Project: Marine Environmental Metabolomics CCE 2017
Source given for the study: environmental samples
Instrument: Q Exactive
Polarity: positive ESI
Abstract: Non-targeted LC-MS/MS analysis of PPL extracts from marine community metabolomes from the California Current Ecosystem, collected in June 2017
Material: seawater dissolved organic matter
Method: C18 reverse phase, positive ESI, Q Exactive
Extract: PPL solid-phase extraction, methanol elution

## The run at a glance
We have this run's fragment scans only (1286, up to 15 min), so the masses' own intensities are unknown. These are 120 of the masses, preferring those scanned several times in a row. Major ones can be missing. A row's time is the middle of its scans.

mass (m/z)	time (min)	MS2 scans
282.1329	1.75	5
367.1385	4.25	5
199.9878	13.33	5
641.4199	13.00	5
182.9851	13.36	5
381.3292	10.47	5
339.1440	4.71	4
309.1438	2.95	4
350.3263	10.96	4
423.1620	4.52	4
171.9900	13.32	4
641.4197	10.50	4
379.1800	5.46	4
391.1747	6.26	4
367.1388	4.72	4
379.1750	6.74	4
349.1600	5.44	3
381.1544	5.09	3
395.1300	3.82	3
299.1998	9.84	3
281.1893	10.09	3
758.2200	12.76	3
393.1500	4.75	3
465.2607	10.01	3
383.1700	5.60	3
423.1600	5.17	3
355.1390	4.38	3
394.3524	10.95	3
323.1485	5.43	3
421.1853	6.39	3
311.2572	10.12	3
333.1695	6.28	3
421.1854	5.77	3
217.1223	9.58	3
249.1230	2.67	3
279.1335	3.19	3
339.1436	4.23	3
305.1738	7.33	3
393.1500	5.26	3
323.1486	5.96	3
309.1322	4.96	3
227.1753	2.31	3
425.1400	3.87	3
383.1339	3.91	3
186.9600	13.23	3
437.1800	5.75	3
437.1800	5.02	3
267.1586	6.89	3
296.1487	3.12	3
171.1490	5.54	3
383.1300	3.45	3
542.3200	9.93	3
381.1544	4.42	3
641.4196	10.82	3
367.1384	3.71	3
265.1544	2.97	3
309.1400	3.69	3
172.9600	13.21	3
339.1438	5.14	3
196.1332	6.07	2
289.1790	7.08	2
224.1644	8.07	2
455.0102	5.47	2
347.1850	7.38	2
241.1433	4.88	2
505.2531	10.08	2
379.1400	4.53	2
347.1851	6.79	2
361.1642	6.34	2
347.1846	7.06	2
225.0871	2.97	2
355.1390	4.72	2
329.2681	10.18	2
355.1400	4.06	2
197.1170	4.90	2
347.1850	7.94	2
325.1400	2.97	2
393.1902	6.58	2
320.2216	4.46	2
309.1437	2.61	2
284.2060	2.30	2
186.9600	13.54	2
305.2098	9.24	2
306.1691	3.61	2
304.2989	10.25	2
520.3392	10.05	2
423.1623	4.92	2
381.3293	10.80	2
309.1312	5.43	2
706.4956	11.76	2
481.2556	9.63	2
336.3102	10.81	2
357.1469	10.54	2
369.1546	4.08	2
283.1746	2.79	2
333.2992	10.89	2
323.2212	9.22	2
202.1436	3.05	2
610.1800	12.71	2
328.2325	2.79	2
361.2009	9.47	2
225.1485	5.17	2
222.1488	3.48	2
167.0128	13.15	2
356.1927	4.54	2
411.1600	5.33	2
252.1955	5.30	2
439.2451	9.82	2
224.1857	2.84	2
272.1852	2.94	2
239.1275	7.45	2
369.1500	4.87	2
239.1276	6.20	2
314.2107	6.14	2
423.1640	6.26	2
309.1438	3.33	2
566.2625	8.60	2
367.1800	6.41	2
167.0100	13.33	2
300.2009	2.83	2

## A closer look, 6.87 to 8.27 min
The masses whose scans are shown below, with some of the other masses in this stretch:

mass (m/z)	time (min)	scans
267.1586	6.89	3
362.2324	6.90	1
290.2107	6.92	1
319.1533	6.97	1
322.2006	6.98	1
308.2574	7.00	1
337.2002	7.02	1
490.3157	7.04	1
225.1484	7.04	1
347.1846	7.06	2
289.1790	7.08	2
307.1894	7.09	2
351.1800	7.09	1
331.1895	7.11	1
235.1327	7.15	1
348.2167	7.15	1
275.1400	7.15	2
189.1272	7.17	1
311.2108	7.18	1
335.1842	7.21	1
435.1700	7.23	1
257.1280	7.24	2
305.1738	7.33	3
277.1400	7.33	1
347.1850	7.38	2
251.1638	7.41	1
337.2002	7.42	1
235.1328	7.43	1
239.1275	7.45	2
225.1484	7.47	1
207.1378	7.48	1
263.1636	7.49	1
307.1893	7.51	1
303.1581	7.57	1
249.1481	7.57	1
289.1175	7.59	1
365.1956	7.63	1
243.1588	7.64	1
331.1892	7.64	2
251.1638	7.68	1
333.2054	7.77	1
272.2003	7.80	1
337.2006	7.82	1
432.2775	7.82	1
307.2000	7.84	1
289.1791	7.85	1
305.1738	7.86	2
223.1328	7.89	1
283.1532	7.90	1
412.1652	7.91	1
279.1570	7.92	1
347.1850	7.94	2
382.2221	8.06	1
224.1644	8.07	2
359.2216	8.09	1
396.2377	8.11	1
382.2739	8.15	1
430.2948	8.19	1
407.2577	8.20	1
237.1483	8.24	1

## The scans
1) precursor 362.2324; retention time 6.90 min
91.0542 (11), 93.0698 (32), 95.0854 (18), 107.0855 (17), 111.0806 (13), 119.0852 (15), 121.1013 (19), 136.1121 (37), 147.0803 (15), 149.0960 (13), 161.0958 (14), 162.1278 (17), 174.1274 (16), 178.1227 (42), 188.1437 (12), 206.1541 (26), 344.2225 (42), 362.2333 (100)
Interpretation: C21H32NO4+; most likely C21H31NO4 as [M+H]+. No structure assigned.
Annotated peaks: 91.0542 = C7H7+ | 93.0698 = C7H9+ | 95.0854 = C7H11+ | 107.0855 = C8H11+ | 111.0806 = C7H11O+ | 119.0852 = C9H11+ | 121.1013 = C9H13+ | 136.1121 = C9H14N+ | 147.0803 = C10H11O+ | 149.0960 = C10H13O+ | 161.0958 = C11H13O+ | 162.1278 = C11H16N+ | 174.1274 = C12H16N+ | 178.1227 = C11H16NO+ | 188.1437 = C13H18N+ | 206.1541 = C13H20NO+ | 344.2225 = C21H30NO3+ | 362.2333 = precursor

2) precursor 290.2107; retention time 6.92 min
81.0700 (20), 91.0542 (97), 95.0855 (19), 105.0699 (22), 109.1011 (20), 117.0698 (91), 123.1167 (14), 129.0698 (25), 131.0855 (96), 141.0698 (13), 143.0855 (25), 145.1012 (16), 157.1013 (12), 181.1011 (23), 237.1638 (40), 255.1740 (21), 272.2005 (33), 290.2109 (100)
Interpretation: Ion formula C18H28NO2+; adduct and structure open.
Annotated peaks: 81.0700 = C6H9+ | 91.0542 = C7H7+ | 95.0855 = C7H11+ | 105.0699 = C8H9+ | 109.1011 = C8H13+ | 117.0698 = C9H9+ | 123.1167 = C9H15+ | 129.0698 = C10H9+ | 131.0855 = C10H11+ | 141.0698 = C11H9+ | 143.0855 = C11H11+ | 157.1013 = C12H13+ | 237.1638 = C18H21+ | 255.1740 = C18H23O+ | 272.2005 = C18H26NO+ | 290.2109 = precursor

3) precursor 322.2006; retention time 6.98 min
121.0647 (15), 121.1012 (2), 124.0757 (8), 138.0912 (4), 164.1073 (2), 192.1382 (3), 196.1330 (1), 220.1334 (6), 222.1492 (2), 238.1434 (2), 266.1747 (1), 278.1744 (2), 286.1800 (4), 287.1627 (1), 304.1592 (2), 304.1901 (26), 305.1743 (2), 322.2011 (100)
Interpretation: Ion formula C18H28NO4+; adduct and structure open.
Annotated peaks: 121.0647 = C8H9O+ | 121.1012 = C9H13+ | 124.0757 = C7H10NO+ | 138.0912 = C8H12NO+ | 164.1073 = C10H14NO+ | 192.1382 = C12H18NO+ | 196.1330 = C11H18NO2+ | 220.1334 = C13H18NO2+ | 222.1492 = C13H20NO2+ | 238.1434 = C13H20NO3+ | 266.1747 = C15H24NO3+ | 278.1744 = C16H24NO3+ | 286.1800 = C18H24NO2+ | 304.1901 = C18H26NO3+ | 305.1743 = C18H25O4+ | 322.2011 = precursor

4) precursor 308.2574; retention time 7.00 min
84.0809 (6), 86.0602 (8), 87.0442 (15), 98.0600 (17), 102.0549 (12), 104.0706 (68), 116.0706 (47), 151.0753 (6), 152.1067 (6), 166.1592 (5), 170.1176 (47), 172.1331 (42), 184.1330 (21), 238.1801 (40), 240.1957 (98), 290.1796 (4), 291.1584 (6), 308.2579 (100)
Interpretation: Ion formula C19H34NO2+; adduct and structure open.
Annotated peaks: 84.0809 = C5H10N+ | 86.0602 = C4H8NO+ | 87.0442 = C4H7O2+ | 98.0600 = C5H8NO+ | 102.0549 = C4H8NO2+ | 104.0706 = C4H10NO2+ | 116.0706 = C5H10NO2+ | 151.0753 = C9H11O2+ | 152.1067 = C9H14NO+ | 166.1592 = C11H20N+ | 170.1176 = C9H16NO2+ | 172.1331 = C9H18NO2+ | 184.1330 = C10H18NO2+ | 238.1801 = C14H24NO2+ | 240.1957 = C14H26NO2+ | 308.2579 = precursor

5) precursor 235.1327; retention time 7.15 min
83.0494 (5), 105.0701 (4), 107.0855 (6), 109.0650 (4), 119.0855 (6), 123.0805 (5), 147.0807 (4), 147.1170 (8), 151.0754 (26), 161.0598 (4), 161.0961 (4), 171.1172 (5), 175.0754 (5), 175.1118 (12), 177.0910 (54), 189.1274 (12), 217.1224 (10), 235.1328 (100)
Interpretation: C14H19O3+; most likely C14H18O3 as [M+H]+. No structure assigned.
Annotated peaks: 83.0494 = C5H7O+ | 105.0701 = C8H9+ | 107.0855 = C8H11+ | 109.0650 = C7H9O+ | 119.0855 = C9H11+ | 123.0805 = C8H11O+ | 147.0807 = C10H11O+ | 147.1170 = C11H15+ | 151.0754 = C9H11O2+ | 161.0598 = C10H9O2+ | 161.0961 = C11H13O+ | 171.1172 = C13H15+ | 175.0754 = C11H11O2+ | 175.1118 = C12H15O+ | 177.0910 = C11H13O2+ | 189.1274 = C13H17O+ | 217.1224 = C14H17O2+ | 235.1328 = precursor

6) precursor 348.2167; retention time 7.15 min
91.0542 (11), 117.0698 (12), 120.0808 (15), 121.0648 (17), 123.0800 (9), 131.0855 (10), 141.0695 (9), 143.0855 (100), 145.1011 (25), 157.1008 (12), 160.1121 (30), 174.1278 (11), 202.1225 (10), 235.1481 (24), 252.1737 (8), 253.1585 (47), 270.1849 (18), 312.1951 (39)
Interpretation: Ion formula C20H30NO4+; adduct and structure open.
Annotated peaks: 91.0542 = C7H7+ | 117.0698 = C9H9+ | 120.0808 = C8H10N+ | 121.0648 = C8H9O+ | 123.0800 = C8H11O+ | 131.0855 = C10H11+ | 141.0695 = C11H9+ | 143.0855 = C11H11+ | 157.1008 = C12H13+ | 160.1121 = C11H14N+ | 174.1278 = C12H16N+ | 202.1225 = C13H16NO+ | 235.1481 = C18H19+ | 252.1737 = C18H22N+ | 253.1585 = C18H21O+ | 270.1849 = C18H24NO+ | 312.1951 = C20H26NO2+

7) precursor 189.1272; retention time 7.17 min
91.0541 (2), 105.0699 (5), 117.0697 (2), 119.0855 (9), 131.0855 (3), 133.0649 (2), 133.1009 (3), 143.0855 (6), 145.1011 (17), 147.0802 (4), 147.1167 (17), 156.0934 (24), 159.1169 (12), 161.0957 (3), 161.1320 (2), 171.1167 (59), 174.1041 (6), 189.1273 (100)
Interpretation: Ion formula C13H17O+; adduct and structure open.
Annotated peaks: 105.0699 = C8H9+ | 119.0855 = C9H11+ | 131.0855 = C10H11+ | 133.0649 = C9H9O+ | 143.0855 = C11H11+ | 147.0802 = C10H11O+ | 147.1167 = C11H15+ | 156.0934 = C12H12+• | 159.1169 = C12H15+ | 161.0957 = C11H13O+ | 171.1167 = C13H15+ | 174.1041 = C12H14O+• | 189.1273 = precursor

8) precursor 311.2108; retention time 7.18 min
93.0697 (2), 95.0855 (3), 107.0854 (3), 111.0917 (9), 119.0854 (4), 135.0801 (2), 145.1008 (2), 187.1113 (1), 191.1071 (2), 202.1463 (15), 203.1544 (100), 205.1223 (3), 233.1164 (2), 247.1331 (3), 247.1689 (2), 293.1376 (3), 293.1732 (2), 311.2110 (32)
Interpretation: Ion formula C20H27N2O+; adduct and structure open.
Annotated peaks: 111.0917 = C6H11N2+ | 119.0854 = C9H11+ | 202.1463 = C13H18N2+• | 203.1544 = C13H19N2+ | 311.2110 = precursor

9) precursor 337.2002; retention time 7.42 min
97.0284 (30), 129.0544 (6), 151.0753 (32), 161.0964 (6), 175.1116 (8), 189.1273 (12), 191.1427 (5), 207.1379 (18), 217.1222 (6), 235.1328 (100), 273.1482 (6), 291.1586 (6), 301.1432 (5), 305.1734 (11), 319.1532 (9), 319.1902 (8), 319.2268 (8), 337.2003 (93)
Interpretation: Ion formula C19H29O5+; adduct and structure open.
Annotated peaks: 97.0284 = C5H5O2+ | 129.0544 = C6H9O3+ | 151.0753 = C9H11O2+ | 161.0964 = C11H13O+ | 175.1116 = C12H15O+ | 189.1273 = C13H17O+ | 191.1427 = C13H19O+ | 207.1379 = C13H19O2+ | 217.1222 = C14H17O2+ | 235.1328 = C14H19O3+ | 273.1482 = C17H21O3+ | 291.1586 = C17H23O4+ | 319.1902 = C19H27O4+ | 337.2003 = precursor

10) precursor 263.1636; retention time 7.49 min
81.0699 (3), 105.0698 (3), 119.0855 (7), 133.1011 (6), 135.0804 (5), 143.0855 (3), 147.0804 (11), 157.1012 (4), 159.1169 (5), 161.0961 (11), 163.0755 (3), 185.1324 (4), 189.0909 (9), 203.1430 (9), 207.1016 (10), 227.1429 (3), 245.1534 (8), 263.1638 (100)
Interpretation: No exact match. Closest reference: artemisinin, CC1CCC2C(C)C(=O)OC3OC4(C)CCC1C32OO4 ([M+H-H2O]+ 265.1434), shifted by -1.9793 (+CH2 -O). (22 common, 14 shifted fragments) Ion formula C16H23O3+. The formula is firmer than the structure.
Annotated peaks: 81.0699 = C6H9+ | 105.0698 = C8H9+ | 119.0855 = C9H11+ | 135.0804 = C9H11O+ | 143.0855 = C11H11+ | 147.0804 = C10H11O+ | 157.1012 = C12H13+ | 159.1169 = C12H15+ | 161.0961 = C11H13O+ | 185.1324 = C14H17+ | 189.0909 = C12H13O2+ | 203.1430 = C14H19O+ | 207.1016 = C12H15O3+ | 227.1429 = C16H19O+ | 245.1534 = C16H21O2+ | 263.1638 = precursor

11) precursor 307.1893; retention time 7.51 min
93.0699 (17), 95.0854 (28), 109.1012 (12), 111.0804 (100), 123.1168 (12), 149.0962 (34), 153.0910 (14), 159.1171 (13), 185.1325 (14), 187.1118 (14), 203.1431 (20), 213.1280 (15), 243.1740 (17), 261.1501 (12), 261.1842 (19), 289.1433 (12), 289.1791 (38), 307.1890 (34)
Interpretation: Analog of 6,7-bis(hydroxymethyl)-4,9a-dimethyl-2,7,8,9-tetrahydro-1H-benzo[7]annulen-3-one (CC1=C2C=C(CO)C(CO)CCC2(C)CCC1=O); mass difference +56.0262, +C3H4O. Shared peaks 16, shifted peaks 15. Formula C18H26O4, [M+H]+. The link is tentative.
Annotated peaks: 93.0699 = C7H9+ | 95.0854 = C7H11+ | 109.1012 = C8H13+ | 111.0804 = C7H11O+ | 149.0962 = C10H13O+ | 153.0910 = C9H13O2+ | 159.1171 = C12H15+ | 185.1325 = C14H17+ | 187.1118 = C13H15O+ | 203.1431 = C14H19O+ | 213.1280 = C15H17O+ | 243.1740 = C17H23O+ | 261.1842 = C17H25O2+ | 289.1791 = C18H25O3+ | 307.1890 = precursor

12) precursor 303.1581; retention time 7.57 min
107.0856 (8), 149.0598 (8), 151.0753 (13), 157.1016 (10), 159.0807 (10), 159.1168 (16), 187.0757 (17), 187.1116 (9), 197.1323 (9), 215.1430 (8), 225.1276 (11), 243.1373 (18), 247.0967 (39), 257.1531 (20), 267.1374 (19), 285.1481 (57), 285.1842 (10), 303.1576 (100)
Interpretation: Ion formula C18H23O4+; adduct and structure open.
Annotated peaks: 107.0856 = C8H11+ | 149.0598 = C9H9O2+ | 151.0753 = C9H11O2+ | 157.1016 = C12H13+ | 159.0807 = C11H11O+ | 159.1168 = C12H15+ | 187.0757 = C12H11O2+ | 187.1116 = C13H15O+ | 197.1323 = C15H17+ | 215.1430 = C15H19O+ | 225.1276 = C16H17O+ | 243.1373 = C16H19O2+ | 247.0967 = C14H15O4+ | 257.1531 = C17H21O2+ | 267.1374 = C18H19O2+ | 285.1481 = C18H21O3+ | 303.1576 = precursor

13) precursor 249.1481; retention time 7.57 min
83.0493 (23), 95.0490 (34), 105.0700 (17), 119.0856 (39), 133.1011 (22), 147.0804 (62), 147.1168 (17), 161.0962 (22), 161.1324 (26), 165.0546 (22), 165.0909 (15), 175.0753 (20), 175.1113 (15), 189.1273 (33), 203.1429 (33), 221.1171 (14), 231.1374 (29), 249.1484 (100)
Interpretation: C15H21O3+; most likely C15H20O3 as [M+H]+. No structure assigned.
Annotated peaks: 83.0493 = C5H7O+ | 95.0490 = C6H7O+ | 105.0700 = C8H9+ | 119.0856 = C9H11+ | 147.0804 = C10H11O+ | 147.1168 = C11H15+ | 161.0962 = C11H13O+ | 161.1324 = C12H17+ | 165.0546 = C9H9O3+ | 165.0909 = C10H13O2+ | 175.0753 = C11H11O2+ | 175.1113 = C12H15O+ | 189.1273 = C13H17O+ | 203.1429 = C14H19O+ | 221.1171 = C13H17O3+ | 231.1374 = C15H19O2+ | 249.1484 = precursor

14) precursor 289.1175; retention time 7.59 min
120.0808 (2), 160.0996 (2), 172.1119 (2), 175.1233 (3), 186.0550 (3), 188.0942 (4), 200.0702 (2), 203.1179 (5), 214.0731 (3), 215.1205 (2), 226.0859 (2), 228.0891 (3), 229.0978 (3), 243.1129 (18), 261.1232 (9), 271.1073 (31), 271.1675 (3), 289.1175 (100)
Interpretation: C15H17N2O4+; most likely C15H16N2O4 as [M+H]+. No structure assigned.
Annotated peaks: 120.0808 = C8H10N+ | 172.1119 = C12H14N+ | 175.1233 = C11H15N2+ | 186.0550 = C11H8NO2+ | 188.0942 = C11H12N2O+• | 200.0702 = C12H10NO2+ | 203.1179 = C12H15N2O+ | 226.0859 = C14H12NO2+ | 229.0978 = C13H13N2O2+ | 243.1129 = C14H15N2O2+ | 261.1232 = C14H17N2O3+ | 271.1073 = C15H15N2O3+ | 289.1175 = precursor

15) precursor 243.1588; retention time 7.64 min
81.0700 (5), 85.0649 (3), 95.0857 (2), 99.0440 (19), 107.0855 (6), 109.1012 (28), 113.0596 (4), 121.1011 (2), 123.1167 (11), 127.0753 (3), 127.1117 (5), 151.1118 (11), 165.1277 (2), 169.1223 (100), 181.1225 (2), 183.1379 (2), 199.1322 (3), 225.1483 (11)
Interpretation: C13H23O4+; most likely C13H22O4 as [M+H]+. No structure assigned.
Annotated peaks: 81.0700 = C6H9+ | 99.0440 = C5H7O2+ | 107.0855 = C8H11+ | 109.1012 = C8H13+ | 123.1167 = C9H15+ | 127.1117 = C8H15O+ | 151.1118 = C10H15O+ | 169.1223 = C10H17O2+ | 225.1483 = C13H21O3+

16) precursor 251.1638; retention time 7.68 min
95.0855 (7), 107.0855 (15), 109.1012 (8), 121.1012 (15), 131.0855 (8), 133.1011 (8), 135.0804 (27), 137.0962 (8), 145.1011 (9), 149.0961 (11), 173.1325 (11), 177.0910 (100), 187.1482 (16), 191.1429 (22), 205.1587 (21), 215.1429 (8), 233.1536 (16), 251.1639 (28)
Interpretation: C15H23O3+; most likely C15H22O3 as [M+H]+. No structure assigned.
Annotated peaks: 95.0855 = C7H11+ | 107.0855 = C8H11+ | 109.1012 = C8H13+ | 121.1012 = C9H13+ | 131.0855 = C10H11+ | 135.0804 = C9H11O+ | 137.0962 = C9H13O+ | 149.0961 = C10H13O+ | 173.1325 = C13H17+ | 177.0910 = C11H13O2+ | 187.1482 = C14H19+ | 191.1429 = C13H19O+ | 205.1587 = C14H21O+ | 215.1429 = C15H19O+ | 233.1536 = C15H21O2+ | 251.1639 = precursor

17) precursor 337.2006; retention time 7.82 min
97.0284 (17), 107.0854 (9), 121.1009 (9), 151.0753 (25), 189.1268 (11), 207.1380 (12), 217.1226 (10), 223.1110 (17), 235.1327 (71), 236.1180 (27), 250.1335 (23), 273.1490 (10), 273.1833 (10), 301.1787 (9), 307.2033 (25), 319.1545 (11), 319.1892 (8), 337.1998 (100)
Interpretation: Ion formula C19H29O5+; adduct and structure open.
Annotated peaks: 97.0284 = C5H5O2+ | 107.0854 = C8H11+ | 121.1009 = C9H13+ | 151.0753 = C9H11O2+ | 189.1268 = C13H17O+ | 207.1380 = C13H19O2+ | 217.1226 = C14H17O2+ | 223.1110 = C16H15O+ | 235.1327 = C14H19O3+ | 273.1490 = C17H21O3+ | 337.1998 = precursor

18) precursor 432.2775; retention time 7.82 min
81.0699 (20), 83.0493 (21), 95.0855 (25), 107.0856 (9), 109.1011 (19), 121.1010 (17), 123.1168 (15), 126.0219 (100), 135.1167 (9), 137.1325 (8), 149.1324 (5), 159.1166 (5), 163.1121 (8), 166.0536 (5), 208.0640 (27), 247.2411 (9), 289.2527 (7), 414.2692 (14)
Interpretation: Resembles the [M+H]+ spectrum of FA 20:3 amide of taurine (m/z 414.2673); the precursor differs by +H2O. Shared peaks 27, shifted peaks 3. That gives C22H42NO5S+. Treat the relationship as a lead only.
Annotated peaks: 81.0699 = C6H9+ | 95.0855 = C7H11+ | 107.0856 = C8H11+ | 109.1011 = C8H13+ | 121.1010 = C9H13+ | 123.1168 = C9H15+ | 126.0219 = C2H8NO3S+ | 135.1167 = C10H15+ | 137.1325 = C10H17+ | 149.1324 = C11H17+ | 159.1166 = C12H15+ | 163.1121 = C11H15O+ | 208.0640 = C7H14NO4S+ | 289.2527 = C20H33O+

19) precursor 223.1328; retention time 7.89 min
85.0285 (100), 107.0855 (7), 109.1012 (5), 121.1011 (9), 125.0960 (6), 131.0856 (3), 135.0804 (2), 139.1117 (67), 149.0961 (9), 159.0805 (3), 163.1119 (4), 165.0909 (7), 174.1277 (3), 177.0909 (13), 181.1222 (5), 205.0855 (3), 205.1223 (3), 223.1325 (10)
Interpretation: Ion formula C13H19O3+; adduct and structure open.
Annotated peaks: 85.0285 = C4H5O2+ | 107.0855 = C8H11+ | 109.1012 = C8H13+ | 121.1011 = C9H13+ | 125.0960 = C8H13O+ | 139.1117 = C9H15O+ | 149.0961 = C10H13O+ | 163.1119 = C11H15O+ | 165.0909 = C10H13O2+ | 177.0909 = C11H13O2+ | 181.1222 = C11H17O2+ | 223.1325 = precursor

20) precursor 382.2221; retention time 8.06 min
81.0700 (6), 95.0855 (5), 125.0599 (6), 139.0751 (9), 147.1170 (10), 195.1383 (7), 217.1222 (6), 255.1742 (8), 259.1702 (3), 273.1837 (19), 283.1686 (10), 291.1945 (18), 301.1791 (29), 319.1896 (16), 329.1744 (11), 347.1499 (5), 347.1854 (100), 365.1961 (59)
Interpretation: C20H32NO6+; most likely C20H28O6 as [M+NH4]+. No structure assigned.
Annotated peaks: 81.0700 = C6H9+ | 95.0855 = C7H11+ | 125.0599 = C7H9O2+ | 139.0751 = C8H11O2+ | 147.1170 = C11H15+ | 195.1383 = C12H19O2+ | 217.1222 = C14H17O2+ | 255.1742 = C18H23O+ | 283.1686 = C19H23O2+ | 291.1945 = C18H27O3+ | 301.1791 = C19H25O3+ | 319.1896 = C19H27O4+ | 329.1744 = C20H25O4+ | 347.1854 = C20H27O5+ | 365.1961 = C20H29O6+

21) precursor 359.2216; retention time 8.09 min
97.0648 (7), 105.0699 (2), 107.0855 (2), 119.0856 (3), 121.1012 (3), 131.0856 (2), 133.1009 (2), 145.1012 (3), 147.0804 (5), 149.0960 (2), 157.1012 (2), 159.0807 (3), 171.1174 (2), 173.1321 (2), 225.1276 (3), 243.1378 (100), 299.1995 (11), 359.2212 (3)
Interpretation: Ion formula C22H31O4+; adduct and structure open.
Annotated peaks: 97.0648 = C6H9O+ | 147.0804 = C10H11O+ | 243.1378 = C16H19O2+ | 359.2212 = precursor

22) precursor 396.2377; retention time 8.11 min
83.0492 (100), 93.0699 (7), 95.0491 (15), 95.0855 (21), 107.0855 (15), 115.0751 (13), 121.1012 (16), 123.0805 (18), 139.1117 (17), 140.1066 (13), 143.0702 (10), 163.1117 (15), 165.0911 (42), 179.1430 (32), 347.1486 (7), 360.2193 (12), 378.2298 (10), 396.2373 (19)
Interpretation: Ion formula C21H34NO6+; adduct and structure open.
Annotated peaks: 83.0492 = C5H7O+ | 93.0699 = C7H9+ | 95.0491 = C6H7O+ | 95.0855 = C7H11+ | 107.0855 = C8H11+ | 115.0751 = C6H11O2+ | 121.1012 = C9H13+ | 123.0805 = C8H11O+ | 139.1117 = C9H15O+ | 140.1066 = C8H14NO+ | 143.0702 = C7H11O3+ | 163.1117 = C11H15O+ | 165.0911 = C10H13O2+ | 179.1430 = C12H19O+ | 396.2373 = precursor

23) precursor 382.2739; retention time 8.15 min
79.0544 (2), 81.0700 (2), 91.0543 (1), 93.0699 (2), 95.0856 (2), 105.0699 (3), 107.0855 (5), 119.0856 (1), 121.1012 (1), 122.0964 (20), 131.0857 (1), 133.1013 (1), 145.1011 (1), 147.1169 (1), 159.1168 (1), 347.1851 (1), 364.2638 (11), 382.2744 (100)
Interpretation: Ion formula C25H36NO2+; adduct and structure open.
Annotated peaks: 79.0544 = C6H7+ | 81.0700 = C6H9+ | 91.0543 = C7H7+ | 93.0699 = C7H9+ | 95.0856 = C7H11+ | 105.0699 = C8H9+ | 107.0855 = C8H11+ | 119.0856 = C9H11+ | 121.1012 = C9H13+ | 122.0964 = C8H12N+ | 131.0857 = C10H11+ | 147.1169 = C11H15+ | 159.1168 = C12H15+ | 364.2638 = C25H34NO+ | 382.2744 = precursor

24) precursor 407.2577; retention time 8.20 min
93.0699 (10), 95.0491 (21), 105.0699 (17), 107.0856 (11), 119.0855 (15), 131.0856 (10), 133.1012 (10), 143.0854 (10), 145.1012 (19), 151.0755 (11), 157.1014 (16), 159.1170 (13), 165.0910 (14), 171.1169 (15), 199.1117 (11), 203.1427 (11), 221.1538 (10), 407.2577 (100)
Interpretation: Tentative composition C27H35O3+.
Annotated peaks: 93.0699 = C7H9+ | 95.0491 = C6H7O+ | 105.0699 = C8H9+ | 107.0856 = C8H11+ | 119.0855 = C9H11+ | 131.0856 = C10H11+ | 143.0854 = C11H11+ | 151.0755 = C9H11O2+ | 157.1014 = C12H13+ | 159.1170 = C12H15+ | 165.0910 = C10H13O2+ | 171.1169 = C13H15+ | 199.1117 = C14H15O+ | 203.1427 = C14H19O+ | 221.1538 = C14H21O2+ | 407.2577 = precursor

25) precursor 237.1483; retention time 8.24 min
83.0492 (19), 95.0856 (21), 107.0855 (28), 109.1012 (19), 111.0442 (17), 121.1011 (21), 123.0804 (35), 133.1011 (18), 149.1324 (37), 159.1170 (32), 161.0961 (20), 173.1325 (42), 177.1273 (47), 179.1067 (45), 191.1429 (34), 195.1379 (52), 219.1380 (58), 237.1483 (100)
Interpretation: Level 3: related to the [M+H-2H2O]+ ion of Dihydroartemisinin, CC1CCC2C(C)C(O)OC3OC4(C)CCC1C32OO4, with -C (-12.0000 Da). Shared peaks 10, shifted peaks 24. That gives C14H21O3+. The link is tentative.
Annotated peaks: 83.0492 = C5H7O+ | 95.0856 = C7H11+ | 107.0855 = C8H11+ | 109.1012 = C8H13+ | 121.1011 = C9H13+ | 123.0804 = C8H11O+ | 149.1324 = C11H17+ | 159.1170 = C12H15+ | 161.0961 = C11H13O+ | 173.1325 = C13H17+ | 177.1273 = C12H17O+ | 179.1067 = C11H15O2+ | 191.1429 = C13H19O+ | 219.1380 = C14H19O2+ | 237.1483 = precursor

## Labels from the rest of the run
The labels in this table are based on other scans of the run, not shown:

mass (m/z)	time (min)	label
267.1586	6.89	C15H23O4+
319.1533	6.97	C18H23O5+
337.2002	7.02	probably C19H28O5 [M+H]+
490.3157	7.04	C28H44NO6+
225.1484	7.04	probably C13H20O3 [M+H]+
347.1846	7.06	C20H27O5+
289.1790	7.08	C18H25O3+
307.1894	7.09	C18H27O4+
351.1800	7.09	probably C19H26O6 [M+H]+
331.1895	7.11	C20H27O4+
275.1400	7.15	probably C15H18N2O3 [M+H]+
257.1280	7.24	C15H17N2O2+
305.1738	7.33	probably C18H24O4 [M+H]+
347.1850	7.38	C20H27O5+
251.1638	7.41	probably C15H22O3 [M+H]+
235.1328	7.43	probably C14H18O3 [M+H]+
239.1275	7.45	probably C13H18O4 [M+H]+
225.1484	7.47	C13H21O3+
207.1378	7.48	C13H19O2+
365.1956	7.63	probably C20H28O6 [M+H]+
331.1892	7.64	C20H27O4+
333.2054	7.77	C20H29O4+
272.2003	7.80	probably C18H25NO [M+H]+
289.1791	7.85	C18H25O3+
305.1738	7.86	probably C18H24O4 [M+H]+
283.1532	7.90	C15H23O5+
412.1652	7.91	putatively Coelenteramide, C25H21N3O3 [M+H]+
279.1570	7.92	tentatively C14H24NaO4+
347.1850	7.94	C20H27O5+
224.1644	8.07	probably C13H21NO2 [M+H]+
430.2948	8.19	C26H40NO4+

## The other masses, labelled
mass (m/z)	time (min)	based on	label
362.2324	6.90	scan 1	probably C21H31NO4 [M+H]+
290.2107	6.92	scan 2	C18H28NO2+
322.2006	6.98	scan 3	C18H28NO4+
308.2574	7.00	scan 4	C19H34NO2+
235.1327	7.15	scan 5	probably C14H18O3 [M+H]+
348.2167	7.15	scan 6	C20H30NO4+
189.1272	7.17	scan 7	C13H17O+
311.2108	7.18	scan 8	C20H27N2O+
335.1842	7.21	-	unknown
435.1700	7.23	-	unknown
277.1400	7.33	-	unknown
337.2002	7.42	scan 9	C19H29O5+
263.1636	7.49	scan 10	C16H23O3+
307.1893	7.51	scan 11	probably C18H26O4 [M+H]+
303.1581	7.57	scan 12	C18H23O4+
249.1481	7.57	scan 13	probably C15H20O3 [M+H]+
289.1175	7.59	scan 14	probably C15H16N2O4 [M+H]+
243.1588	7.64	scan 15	probably C13H22O4 [M+H]+
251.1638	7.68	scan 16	probably C15H22O3 [M+H]+
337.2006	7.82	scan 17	C19H29O5+
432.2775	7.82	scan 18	C22H42NO5S+
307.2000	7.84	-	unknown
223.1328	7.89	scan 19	C13H19O3+
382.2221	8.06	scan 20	probably C20H28O6 [M+NH4]+
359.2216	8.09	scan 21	C22H31O4+
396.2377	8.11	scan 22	C21H34NO6+
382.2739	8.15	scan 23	C25H36NO2+
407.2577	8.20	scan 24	tentatively C27H35O3+
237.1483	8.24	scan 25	C14H21O3+